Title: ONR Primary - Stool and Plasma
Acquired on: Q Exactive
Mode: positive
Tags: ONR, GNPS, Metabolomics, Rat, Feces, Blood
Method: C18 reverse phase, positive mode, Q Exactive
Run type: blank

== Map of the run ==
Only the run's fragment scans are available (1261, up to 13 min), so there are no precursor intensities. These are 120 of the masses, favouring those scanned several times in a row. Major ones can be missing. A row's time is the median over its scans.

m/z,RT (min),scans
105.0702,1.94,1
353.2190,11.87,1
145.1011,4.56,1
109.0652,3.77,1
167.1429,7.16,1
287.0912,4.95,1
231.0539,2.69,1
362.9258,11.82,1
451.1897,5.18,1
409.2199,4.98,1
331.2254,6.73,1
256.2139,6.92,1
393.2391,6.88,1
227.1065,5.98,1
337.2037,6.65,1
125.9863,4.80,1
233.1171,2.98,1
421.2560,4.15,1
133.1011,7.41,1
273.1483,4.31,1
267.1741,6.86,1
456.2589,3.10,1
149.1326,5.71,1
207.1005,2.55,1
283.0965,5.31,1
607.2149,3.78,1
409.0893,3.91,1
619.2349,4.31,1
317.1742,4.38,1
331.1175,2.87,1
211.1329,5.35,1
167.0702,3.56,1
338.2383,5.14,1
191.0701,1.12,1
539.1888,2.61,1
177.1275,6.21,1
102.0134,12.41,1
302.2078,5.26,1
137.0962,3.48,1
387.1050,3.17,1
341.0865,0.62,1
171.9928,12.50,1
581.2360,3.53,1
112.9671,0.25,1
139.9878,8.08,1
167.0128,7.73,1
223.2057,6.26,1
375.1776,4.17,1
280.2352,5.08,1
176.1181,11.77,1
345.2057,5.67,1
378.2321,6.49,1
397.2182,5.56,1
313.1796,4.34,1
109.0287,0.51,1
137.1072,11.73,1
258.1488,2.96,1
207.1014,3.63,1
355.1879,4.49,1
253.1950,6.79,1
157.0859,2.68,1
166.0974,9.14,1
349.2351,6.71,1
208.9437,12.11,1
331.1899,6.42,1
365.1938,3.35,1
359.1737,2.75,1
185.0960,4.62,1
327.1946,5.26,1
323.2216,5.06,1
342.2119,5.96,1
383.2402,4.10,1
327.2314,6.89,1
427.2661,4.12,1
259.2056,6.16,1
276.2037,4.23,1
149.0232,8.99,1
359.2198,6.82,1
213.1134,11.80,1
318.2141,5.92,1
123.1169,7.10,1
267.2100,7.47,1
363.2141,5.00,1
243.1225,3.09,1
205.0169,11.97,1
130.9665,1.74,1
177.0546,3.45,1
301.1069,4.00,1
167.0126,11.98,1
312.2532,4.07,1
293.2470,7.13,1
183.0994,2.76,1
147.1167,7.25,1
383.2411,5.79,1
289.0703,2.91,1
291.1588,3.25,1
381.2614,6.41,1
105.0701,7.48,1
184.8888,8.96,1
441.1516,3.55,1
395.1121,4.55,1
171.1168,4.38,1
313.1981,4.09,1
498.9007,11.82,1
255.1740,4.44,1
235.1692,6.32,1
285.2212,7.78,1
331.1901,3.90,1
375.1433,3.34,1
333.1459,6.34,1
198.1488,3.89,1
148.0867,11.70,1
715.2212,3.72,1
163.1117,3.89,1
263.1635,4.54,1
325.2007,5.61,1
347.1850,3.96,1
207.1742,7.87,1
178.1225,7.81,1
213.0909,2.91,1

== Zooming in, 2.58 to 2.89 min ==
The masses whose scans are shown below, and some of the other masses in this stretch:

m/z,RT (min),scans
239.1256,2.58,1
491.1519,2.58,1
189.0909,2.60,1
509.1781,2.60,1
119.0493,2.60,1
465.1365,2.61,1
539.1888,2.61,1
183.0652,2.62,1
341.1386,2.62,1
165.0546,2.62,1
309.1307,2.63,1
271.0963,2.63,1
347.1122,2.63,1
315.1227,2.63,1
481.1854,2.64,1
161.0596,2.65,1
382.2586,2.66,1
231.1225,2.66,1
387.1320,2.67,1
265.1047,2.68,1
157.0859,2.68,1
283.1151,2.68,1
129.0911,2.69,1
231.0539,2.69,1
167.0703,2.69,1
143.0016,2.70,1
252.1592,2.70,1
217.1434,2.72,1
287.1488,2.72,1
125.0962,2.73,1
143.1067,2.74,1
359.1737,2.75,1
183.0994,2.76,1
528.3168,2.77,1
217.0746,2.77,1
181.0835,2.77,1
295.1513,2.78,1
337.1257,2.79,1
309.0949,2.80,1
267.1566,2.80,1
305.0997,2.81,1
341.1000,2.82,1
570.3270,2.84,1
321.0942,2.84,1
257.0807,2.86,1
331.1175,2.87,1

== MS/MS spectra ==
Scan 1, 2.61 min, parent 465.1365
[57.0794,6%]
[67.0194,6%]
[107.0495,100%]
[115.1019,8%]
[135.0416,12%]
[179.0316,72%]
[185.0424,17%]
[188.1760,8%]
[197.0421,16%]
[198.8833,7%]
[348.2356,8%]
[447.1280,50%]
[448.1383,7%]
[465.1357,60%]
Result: Tentative composition C20H26NaO11+. Estimated probability 0.51.
Peak assignments: 107.0495 = C7H7O+; 135.0416 = C6H8NaO2+; 179.0316 = C7H8NaO4+; 185.0424 = C6H10NaO5+; 197.0421 = C7H10NaO5+; 447.1280 = C20H24NaO10+ (H2O lost); 465.1357 = C20H26NaO11+ (precursor)

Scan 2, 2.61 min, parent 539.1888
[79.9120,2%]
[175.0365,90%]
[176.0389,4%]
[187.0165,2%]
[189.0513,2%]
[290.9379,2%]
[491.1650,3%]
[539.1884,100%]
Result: Tentative composition C27H32NaO10+. Estimated probability 0.67.
Peak assignments: 175.0365 = C8H8NaO3+; 539.1884 = C27H32NaO10+ (precursor)
Ranked candidates for C27H32O10 [M+Na]+: 0.29 COc1cc(C(O)C(CO)Oc2ccc(C(O)C(CO)c3ccc(O)c(OC)c3)cc2OC)ccc1O; 0.71 not listed

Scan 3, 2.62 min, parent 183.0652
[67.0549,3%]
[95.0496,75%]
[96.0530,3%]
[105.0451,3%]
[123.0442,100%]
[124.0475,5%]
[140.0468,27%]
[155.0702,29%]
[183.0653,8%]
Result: [M+H]+ of Syringaldehyde (C9H10O4); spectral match. O(C)c1cc(C=O)cc(OC)c1O. Belongs to Benzenoids > Phenols.
Peak assignments: 67.0549 = C5H7+; 95.0496 = C6H7O+ (C3H4O3 lost); 123.0442 = C7H7O2+ (C2H4O2 lost); 140.0468 = C7H8O3+•; 155.0702 = C8H11O3+ (CO lost); 183.0653 = C9H11O4+ (precursor)

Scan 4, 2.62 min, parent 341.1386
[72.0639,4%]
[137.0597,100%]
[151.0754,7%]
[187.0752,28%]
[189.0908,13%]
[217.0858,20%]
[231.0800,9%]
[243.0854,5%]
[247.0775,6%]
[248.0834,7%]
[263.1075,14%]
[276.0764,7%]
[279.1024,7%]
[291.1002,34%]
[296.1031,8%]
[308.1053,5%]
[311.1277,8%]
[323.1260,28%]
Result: [M+H-H2O]+ of C20H22O6, probably pinoresinol, COc1cc(C2OCC3C(c4ccc(O)c(OC)c4)OCC23)ccc1O. Estimated probability 0.70.
Peak assignments: 137.0597 = C8H9O2+; 151.0754 = C9H11O2+; 187.0752 = C12H11O2+; 189.0908 = C12H13O2+; 217.0858 = C13H13O3+; 231.0800 = C17H11O+; 263.1075 = C18H15O2+ (C2H6O3 lost); 279.1024 = C18H15O3+ (C2H6O2 lost); 311.1277 = C19H19O4+ (CH2O lost)
Ranked candidates for C20H22O6 [M+H-H2O]+: 0.70 pinoresinol, COc1cc(C2OCC3C(c4ccc(O)c(OC)c4)OCC23)ccc1O; 0.08 COc1cc(C2c3cc(O)c(OC)cc3CC3C(O)OCC23)ccc1O; 0.07 COc1cc(C2c3cc(O)c(OC)cc3C(O)C3COCC23)ccc1O; 0.15 not listed

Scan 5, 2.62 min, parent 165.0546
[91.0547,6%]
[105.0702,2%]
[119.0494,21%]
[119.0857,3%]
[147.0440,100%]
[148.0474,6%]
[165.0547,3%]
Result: Composition C9H9O3+; not identified further. Estimated probability 1.00. Likely class: Cinnamic acids and derivatives.
Peak assignments: 91.0547 = C7H7+ (C2H2O3 lost); 119.0494 = C8H7O+ (CH2O2 lost); 147.0440 = C9H7O2+ (H2O lost); 165.0547 = C9H9O3+ (precursor)

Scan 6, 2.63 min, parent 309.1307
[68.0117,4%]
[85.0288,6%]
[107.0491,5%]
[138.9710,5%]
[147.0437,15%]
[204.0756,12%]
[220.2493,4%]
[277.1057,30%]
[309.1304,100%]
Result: Tentative composition C14H22NaO6+. Estimated probability 0.51.
Peak assignments: 85.0288 = C4H5O2+; 107.0491 = C7H7O+; 147.0437 = C9H7O2+; 204.0756 = C10H13NaO3+•; 277.1057 = C13H18NaO5+ (CH4O lost); 309.1304 = C14H22NaO6+ (precursor)

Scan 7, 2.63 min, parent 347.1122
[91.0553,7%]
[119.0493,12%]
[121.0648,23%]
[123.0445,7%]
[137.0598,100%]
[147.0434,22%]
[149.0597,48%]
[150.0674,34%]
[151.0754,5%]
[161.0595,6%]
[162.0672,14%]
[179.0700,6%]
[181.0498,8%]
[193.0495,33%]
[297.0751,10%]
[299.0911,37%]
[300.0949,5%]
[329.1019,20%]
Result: Composition C18H19O7+; not identified further. Estimated probability 1.00.
Peak assignments: 91.0553 = C7H7+; 119.0493 = C8H7O+; 121.0648 = C8H9O+; 123.0445 = C7H7O2+; 137.0598 = C8H9O2+; 147.0434 = C9H7O2+; 149.0597 = C9H9O2+; 150.0674 = C9H10O2+•; 151.0754 = C9H11O2+; 161.0595 = C10H9O2+; 162.0672 = C10H10O2+•; 179.0700 = C10H11O3+; 181.0498 = C9H9O4+; 193.0495 = C10H9O4+; 299.0911 = C17H15O5+ (CH4O2 lost); 329.1019 = C18H17O6+ (H2O lost)
Ranked candidates: 0.27 guaiacylglycerol-beta-vanillic acid ether, COc1cc(C(O)C(CO)Oc2ccc(C(=O)O)cc2OC)ccc1O as [M+H-H2O]+; 0.05 COc1cc(C2Oc3cc(C=O)cc(OC)c3OC2CO)ccc1O as [M+H]+; 0.05 COc1cc(C2Oc3c(OC)cc(C(=O)O)cc3C2CO)ccc1O as [M+H]+; 0.63 not listed

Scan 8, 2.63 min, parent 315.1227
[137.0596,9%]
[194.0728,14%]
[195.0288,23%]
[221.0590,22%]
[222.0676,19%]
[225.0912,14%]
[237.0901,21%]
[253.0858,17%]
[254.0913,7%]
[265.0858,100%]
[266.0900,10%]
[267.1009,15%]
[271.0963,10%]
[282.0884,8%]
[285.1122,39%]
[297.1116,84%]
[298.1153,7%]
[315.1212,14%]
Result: Composition C18H19O5+; not identified further. Estimated probability 1.00.
Peak assignments: 137.0596 = C8H9O2+; 194.0728 = C14H10O+•; 195.0288 = C9H7O5+; 222.0676 = C15H10O2+•; 225.0912 = C15H13O2+ (C3H6O3 lost); 253.0858 = C16H13O3+ (C2H6O2 lost); 265.0858 = C17H13O3+; 271.0963 = C16H15O4+ (C2H4O lost); 285.1122 = C17H17O4+ (CH2O lost); 315.1212 = C18H19O5+ (precursor)

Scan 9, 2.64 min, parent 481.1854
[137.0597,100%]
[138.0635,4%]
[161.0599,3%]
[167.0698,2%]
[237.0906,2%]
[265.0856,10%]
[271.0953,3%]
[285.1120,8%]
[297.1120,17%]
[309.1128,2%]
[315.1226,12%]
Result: Tentative composition C27H29O8+. Estimated probability 0.86.
Peak assignments: 137.0597 = C8H9O2+; 265.0856 = C17H13O3+; 285.1120 = C17H17O4+; 297.1120 = C18H17O4+; 315.1226 = C18H19O5+

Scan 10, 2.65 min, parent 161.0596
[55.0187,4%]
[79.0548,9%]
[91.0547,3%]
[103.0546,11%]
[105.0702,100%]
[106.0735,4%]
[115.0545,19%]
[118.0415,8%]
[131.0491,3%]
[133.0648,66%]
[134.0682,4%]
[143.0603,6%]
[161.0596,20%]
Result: Composition C10H9O2+; not identified further. Estimated probability 1.00.
Peak assignments: 55.0187 = C3H3O+; 79.0548 = C6H7+ (C4H2O2 lost); 103.0546 = C8H7+ (C2H2O2 lost); 105.0702 = C8H9+ (C2O2 lost); 115.0545 = C9H7+ (CH2O2 lost); 133.0648 = C9H9O+ (CO lost); 161.0596 = C10H9O2+ (precursor)

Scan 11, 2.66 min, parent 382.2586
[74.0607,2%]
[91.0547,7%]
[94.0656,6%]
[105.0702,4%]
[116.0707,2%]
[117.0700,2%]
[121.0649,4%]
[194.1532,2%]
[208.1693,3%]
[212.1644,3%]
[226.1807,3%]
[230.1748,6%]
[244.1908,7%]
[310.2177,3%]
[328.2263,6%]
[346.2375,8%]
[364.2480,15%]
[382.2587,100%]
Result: Ion C21H36NO5+, likely [M+H]+ of C21H35NO5; structure open. Estimated probability 0.98.
Peak assignments: 74.0607 = C3H8NO+; 91.0547 = C7H7+; 94.0656 = C6H8N+; 105.0702 = C8H9+; 116.0707 = C5H10NO2+; 117.0700 = C9H9+; 121.0649 = C8H9O+; 208.1693 = C13H22NO+; 212.1644 = C12H22NO2+; 226.1807 = C13H24NO2+; 230.1748 = C12H24NO3+; 244.1908 = C13H26NO3+; 310.2177 = C21H28NO+; 346.2375 = C21H32NO3+ (2 H2O lost); 364.2480 = C21H34NO4+ (H2O lost); 382.2587 = C21H36NO5+ (precursor)

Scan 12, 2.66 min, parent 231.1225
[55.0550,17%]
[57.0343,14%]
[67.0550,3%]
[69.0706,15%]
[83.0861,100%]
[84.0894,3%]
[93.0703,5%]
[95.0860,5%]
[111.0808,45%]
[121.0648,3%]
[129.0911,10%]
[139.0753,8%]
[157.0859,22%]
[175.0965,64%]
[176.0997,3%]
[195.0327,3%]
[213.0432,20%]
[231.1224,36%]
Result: Composition C11H19O5+; not identified further. Estimated probability 0.99.
Peak assignments: 55.0550 = C4H7+; 57.0343 = C3H5O+; 69.0706 = C5H9+; 83.0861 = C6H11+; 93.0703 = C7H9+; 95.0860 = C7H11+; 111.0808 = C7H11O+; 129.0911 = C7H13O2+; 139.0753 = C8H11O2+ (C3H8O3 lost); 157.0859 = C8H13O3+ (C3H6O2 lost); 175.0965 = C8H15O4+ (C3H4O lost); 231.1224 = C11H19O5+ (precursor)
Ranked candidates for C11H18O5 [M+H]+: 0.24 8-(oxiran-2-ylmethoxy)-8-oxooctanoic acid, O=C(O)CCCCCCC(=O)OCC1CO1; 0.03 O=C1CCCCCCC(=O)OC(CO)CO1 (in silico); 0.73 not listed

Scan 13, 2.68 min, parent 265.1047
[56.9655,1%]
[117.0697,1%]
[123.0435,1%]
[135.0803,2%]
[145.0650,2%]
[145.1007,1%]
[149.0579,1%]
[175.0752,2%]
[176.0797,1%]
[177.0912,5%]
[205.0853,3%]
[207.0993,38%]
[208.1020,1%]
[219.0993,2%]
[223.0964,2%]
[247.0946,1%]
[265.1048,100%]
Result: Tentative composition C12H18NaO5+. Estimated probability 0.80.
Peak assignments: 135.0803 = C9H11O+; 145.0650 = C10H9O+; 177.0912 = C11H13O2+; 207.0993 = C10H16NaO3+ (C2H2O2 lost); 219.0993 = C11H16NaO3+ (CH2O2 lost); 223.0964 = C12H15O4+; 265.1048 = C12H18NaO5+ (precursor)

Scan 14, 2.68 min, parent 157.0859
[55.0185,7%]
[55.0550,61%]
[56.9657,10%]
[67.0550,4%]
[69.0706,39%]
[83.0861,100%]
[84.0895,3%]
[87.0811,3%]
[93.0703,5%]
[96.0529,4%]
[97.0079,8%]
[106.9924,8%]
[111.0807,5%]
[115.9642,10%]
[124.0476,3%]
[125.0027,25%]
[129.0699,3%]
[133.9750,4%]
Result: Composition C8H13O3+; not identified further. Possibly formed in the source. Estimated probability 1.00.
Peak assignments: 55.0185 = C3H3O+; 55.0550 = C4H7+; 69.0706 = C5H9+ (C3H4O3 lost); 83.0861 = C6H11+ (C2H2O3 lost); 93.0703 = C7H9+ (CH2O2 + H2O lost); 111.0807 = C7H11O+ (CH2O2 lost)

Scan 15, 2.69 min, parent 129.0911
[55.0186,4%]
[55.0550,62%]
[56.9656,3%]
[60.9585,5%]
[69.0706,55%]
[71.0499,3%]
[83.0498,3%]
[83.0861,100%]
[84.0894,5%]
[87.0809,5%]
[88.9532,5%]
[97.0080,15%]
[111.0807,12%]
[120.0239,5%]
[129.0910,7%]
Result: Ion C7H13O2+, likely [M+H]+ of C7H12O2; structure open. Estimated probability 0.93. Likely class: Lactones.
Peak assignments: 55.0186 = C3H3O+ (C4H10O lost); 55.0550 = C4H7+ (C3H6O2 lost); 69.0706 = C5H9+ (C2H4O2 lost); 83.0861 = C6H11+ (CH2O2 lost); 87.0809 = C5H11O+ (C2H2O lost); 111.0807 = C7H11O+ (H2O lost); 129.0910 = C7H13O2+ (precursor)
Ranked candidates for C7H12O2 [M+H]+: 0.04 CCC1CCCC(=O)O1; 0.04 4-butan-2-yloxetan-2-one, CCC(C)C1CC(=O)O1; 0.04 CC1CCC(=O)OC1C; 0.88 not listed

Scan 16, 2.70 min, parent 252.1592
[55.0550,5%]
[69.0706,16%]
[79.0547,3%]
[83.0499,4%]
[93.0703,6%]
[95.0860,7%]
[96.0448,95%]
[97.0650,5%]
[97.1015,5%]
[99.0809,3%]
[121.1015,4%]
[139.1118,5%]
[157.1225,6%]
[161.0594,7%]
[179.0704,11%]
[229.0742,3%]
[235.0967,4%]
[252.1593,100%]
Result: Ion C14H22NO3+, likely [M+H]+ of C14H21NO3; structure open. Estimated probability 0.85.
Peak assignments: 55.0550 = C4H7+; 69.0706 = C5H9+; 93.0703 = C7H9+; 95.0860 = C7H11+; 96.0448 = C5H6NO+; 97.0650 = C6H9O+; 97.1015 = C7H13+; 139.1118 = C9H15O+; 157.1225 = C9H17O2+ (C5H5NO lost); 179.0704 = C10H11O3+ (C4H11N lost); 252.1593 = C14H22NO3+ (precursor)

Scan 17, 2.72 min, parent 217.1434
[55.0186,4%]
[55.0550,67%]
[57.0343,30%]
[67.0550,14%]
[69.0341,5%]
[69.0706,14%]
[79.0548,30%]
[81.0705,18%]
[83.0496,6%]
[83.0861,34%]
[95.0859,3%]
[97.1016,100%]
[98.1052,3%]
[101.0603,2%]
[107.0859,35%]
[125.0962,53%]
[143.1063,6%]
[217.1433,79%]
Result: A weak lead: MG 8:0;O, C11H22O5, [M+H-H2O]+. Estimated probability 0.78.
Peak assignments: 55.0550 = C4H7+; 57.0343 = C3H5O+; 67.0550 = C5H7+; 69.0341 = C4H5O+; 69.0706 = C5H9+; 79.0548 = C6H7+; 81.0705 = C6H9+; 83.0496 = C5H7O+; 83.0861 = C6H11+; 97.1016 = C7H13+; 107.0859 = C8H11+; 125.0962 = C8H13O+ (C3H8O3 lost); 143.1063 = C8H15O2+ (C3H6O2 lost); 217.1433 = C11H21O4+ (precursor)

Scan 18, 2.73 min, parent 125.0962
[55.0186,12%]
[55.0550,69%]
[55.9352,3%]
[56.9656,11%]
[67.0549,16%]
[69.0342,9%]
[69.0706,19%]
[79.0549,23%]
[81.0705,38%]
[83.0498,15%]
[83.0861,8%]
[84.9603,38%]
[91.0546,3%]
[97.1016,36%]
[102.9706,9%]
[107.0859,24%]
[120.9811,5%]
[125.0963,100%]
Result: Composition C8H13O+; not identified further. Possibly formed in the source. Estimated probability 1.00.
Peak assignments: 55.0186 = C3H3O+ (C5H10 lost); 55.0550 = C4H7+ (C4H6O lost); 67.0549 = C5H7+ (C3H6O lost); 69.0342 = C4H5O+ (C4H8 lost); 69.0706 = C5H9+ (C3H4O lost); 79.0549 = C6H7+ (C2H6O lost); 81.0705 = C6H9+ (C2H4O lost); 83.0498 = C5H7O+ (C3H6 lost); 83.0861 = C6H11+ (C2H2O lost); 91.0546 = C7H7+; 97.1016 = C7H13+ (CO lost); 107.0859 = C8H11+ (H2O lost); 125.0963 = C8H13O+ (precursor)

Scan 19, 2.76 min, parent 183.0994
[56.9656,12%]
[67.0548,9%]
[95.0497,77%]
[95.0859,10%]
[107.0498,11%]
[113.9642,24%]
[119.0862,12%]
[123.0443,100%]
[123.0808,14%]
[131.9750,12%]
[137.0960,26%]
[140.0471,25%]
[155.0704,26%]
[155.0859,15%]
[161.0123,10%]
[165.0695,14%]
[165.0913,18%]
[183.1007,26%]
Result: By mass alone: 123.0443 C7H7O2+, 107.0498 C7H7O+.

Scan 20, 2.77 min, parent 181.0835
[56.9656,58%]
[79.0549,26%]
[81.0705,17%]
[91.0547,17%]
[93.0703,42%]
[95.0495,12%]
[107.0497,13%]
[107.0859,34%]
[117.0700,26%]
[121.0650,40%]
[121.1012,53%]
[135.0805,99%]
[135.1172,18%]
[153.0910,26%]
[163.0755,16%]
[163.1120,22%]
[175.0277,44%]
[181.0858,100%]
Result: By mass alone: 107.0497 C7H7O+, 81.0705 C6H9+.

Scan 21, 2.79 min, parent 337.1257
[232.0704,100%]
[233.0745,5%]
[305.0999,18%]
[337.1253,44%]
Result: Ion C15H22NaO7+, likely [M+Na]+ of C15H22O7; structure open. Estimated probability 0.87.
Peak assignments: 232.0704 = C11H13NaO4+•; 305.0999 = C14H18NaO6+ (CH4O lost); 337.1253 = C15H22NaO7+ (precursor)
Ranked candidates for C15H22O7 [M+Na]+: 0.18 COc1cc(C=CCO)cc(OC)c1OC(CO)C(O)CO (in silico); 0.82 not listed

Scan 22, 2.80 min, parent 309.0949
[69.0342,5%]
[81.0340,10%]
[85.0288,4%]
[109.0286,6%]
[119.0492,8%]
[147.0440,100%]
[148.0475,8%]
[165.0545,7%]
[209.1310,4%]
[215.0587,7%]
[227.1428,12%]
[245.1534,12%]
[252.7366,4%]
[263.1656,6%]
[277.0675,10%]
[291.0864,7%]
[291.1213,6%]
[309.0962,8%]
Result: By mass alone: 109.0286 C6H5O2+, 81.0340 C5H5O+.

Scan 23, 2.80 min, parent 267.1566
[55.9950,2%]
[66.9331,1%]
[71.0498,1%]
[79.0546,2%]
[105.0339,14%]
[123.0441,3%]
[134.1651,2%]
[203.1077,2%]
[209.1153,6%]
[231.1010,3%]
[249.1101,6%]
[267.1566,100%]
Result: Composition C13H24NaO4+; not identified further. Another ion of the same compound would help confirm this. Estimated probability 0.91.
Peak assignments: 71.0498 = C4H7O+; 79.0546 = C6H7+; 105.0339 = C7H5O+; 123.0441 = C7H7O2+; 209.1153 = C10H18NaO3+ (C3H6O lost); 267.1566 = C13H24NaO4+ (precursor)

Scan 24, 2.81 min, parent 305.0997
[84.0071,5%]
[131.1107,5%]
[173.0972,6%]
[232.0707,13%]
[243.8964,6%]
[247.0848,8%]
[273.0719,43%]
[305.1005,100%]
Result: Tentative composition C14H18NaO6+. This scan alone may not settle the call.

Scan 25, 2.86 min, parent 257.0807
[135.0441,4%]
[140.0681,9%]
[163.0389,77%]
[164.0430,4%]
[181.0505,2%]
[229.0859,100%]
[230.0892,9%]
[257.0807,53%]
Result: Ion C15H13O4+, likely [M+H]+ of C15H12O4; structure open. Estimated probability 0.72.
Peak assignments: 135.0441 = C8H7O2+; 163.0389 = C9H7O3+ (C6H6O lost); 229.0859 = C14H13O3+ (CO lost); 257.0807 = C15H13O4+ (precursor)

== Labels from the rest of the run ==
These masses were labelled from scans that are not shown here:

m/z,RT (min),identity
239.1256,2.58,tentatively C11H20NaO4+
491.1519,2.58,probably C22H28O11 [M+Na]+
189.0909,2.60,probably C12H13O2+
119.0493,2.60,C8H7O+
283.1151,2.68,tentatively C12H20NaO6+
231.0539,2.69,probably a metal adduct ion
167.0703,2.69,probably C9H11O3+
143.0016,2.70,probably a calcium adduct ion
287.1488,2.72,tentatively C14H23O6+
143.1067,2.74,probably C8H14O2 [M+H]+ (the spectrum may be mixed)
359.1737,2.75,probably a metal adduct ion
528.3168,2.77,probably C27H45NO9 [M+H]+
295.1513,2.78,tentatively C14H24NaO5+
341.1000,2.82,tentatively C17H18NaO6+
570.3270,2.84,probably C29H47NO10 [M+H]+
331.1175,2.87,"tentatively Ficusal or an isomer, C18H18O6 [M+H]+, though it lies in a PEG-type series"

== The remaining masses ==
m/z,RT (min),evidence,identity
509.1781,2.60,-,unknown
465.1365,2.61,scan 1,tentatively C20H26NaO11+
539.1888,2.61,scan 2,tentatively C27H32NaO10+
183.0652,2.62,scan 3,"putatively Syringaldehyde, C9H10O4 [M+H]+"
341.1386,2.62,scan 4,"likely pinoresinol, C20H22O6 [M+H-H2O]+"
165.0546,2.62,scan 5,C9H9O3+
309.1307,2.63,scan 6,tentatively C14H22NaO6+
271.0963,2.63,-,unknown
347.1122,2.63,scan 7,C18H19O7+
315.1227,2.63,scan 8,C18H19O5+
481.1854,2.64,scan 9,tentatively C27H29O8+
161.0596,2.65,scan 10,C10H9O2+
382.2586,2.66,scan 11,probably C21H35NO5 [M+H]+
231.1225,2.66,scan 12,C11H19O5+
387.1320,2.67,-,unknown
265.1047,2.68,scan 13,tentatively C12H18NaO5+
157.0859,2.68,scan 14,C8H13O3+
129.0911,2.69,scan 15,probably C7H12O2 [M+H]+
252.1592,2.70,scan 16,probably C14H21NO3 [M+H]+
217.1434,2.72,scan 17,"tentatively MG 8:0;O, C11H22O5 [M+H-H2O]+"
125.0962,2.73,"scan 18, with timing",probably [M+H-H2O]+ of the molecule that gives 143.1067 (C8H14O2)
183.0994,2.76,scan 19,unknown
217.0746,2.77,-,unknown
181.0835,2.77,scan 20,unknown
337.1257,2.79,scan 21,probably C15H22O7 [M+Na]+
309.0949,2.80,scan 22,unknown
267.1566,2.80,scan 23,probably C13H24NaO4+
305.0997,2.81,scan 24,tentatively C14H18NaO6+
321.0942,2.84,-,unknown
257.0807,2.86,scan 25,probably C15H12O4 [M+H]+

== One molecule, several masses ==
- At 2.74 min, 2 masses probably come from one molecule, C8H14O2: 143.1067 [M+H]+ and 125.0962 [M+H-H2O]+.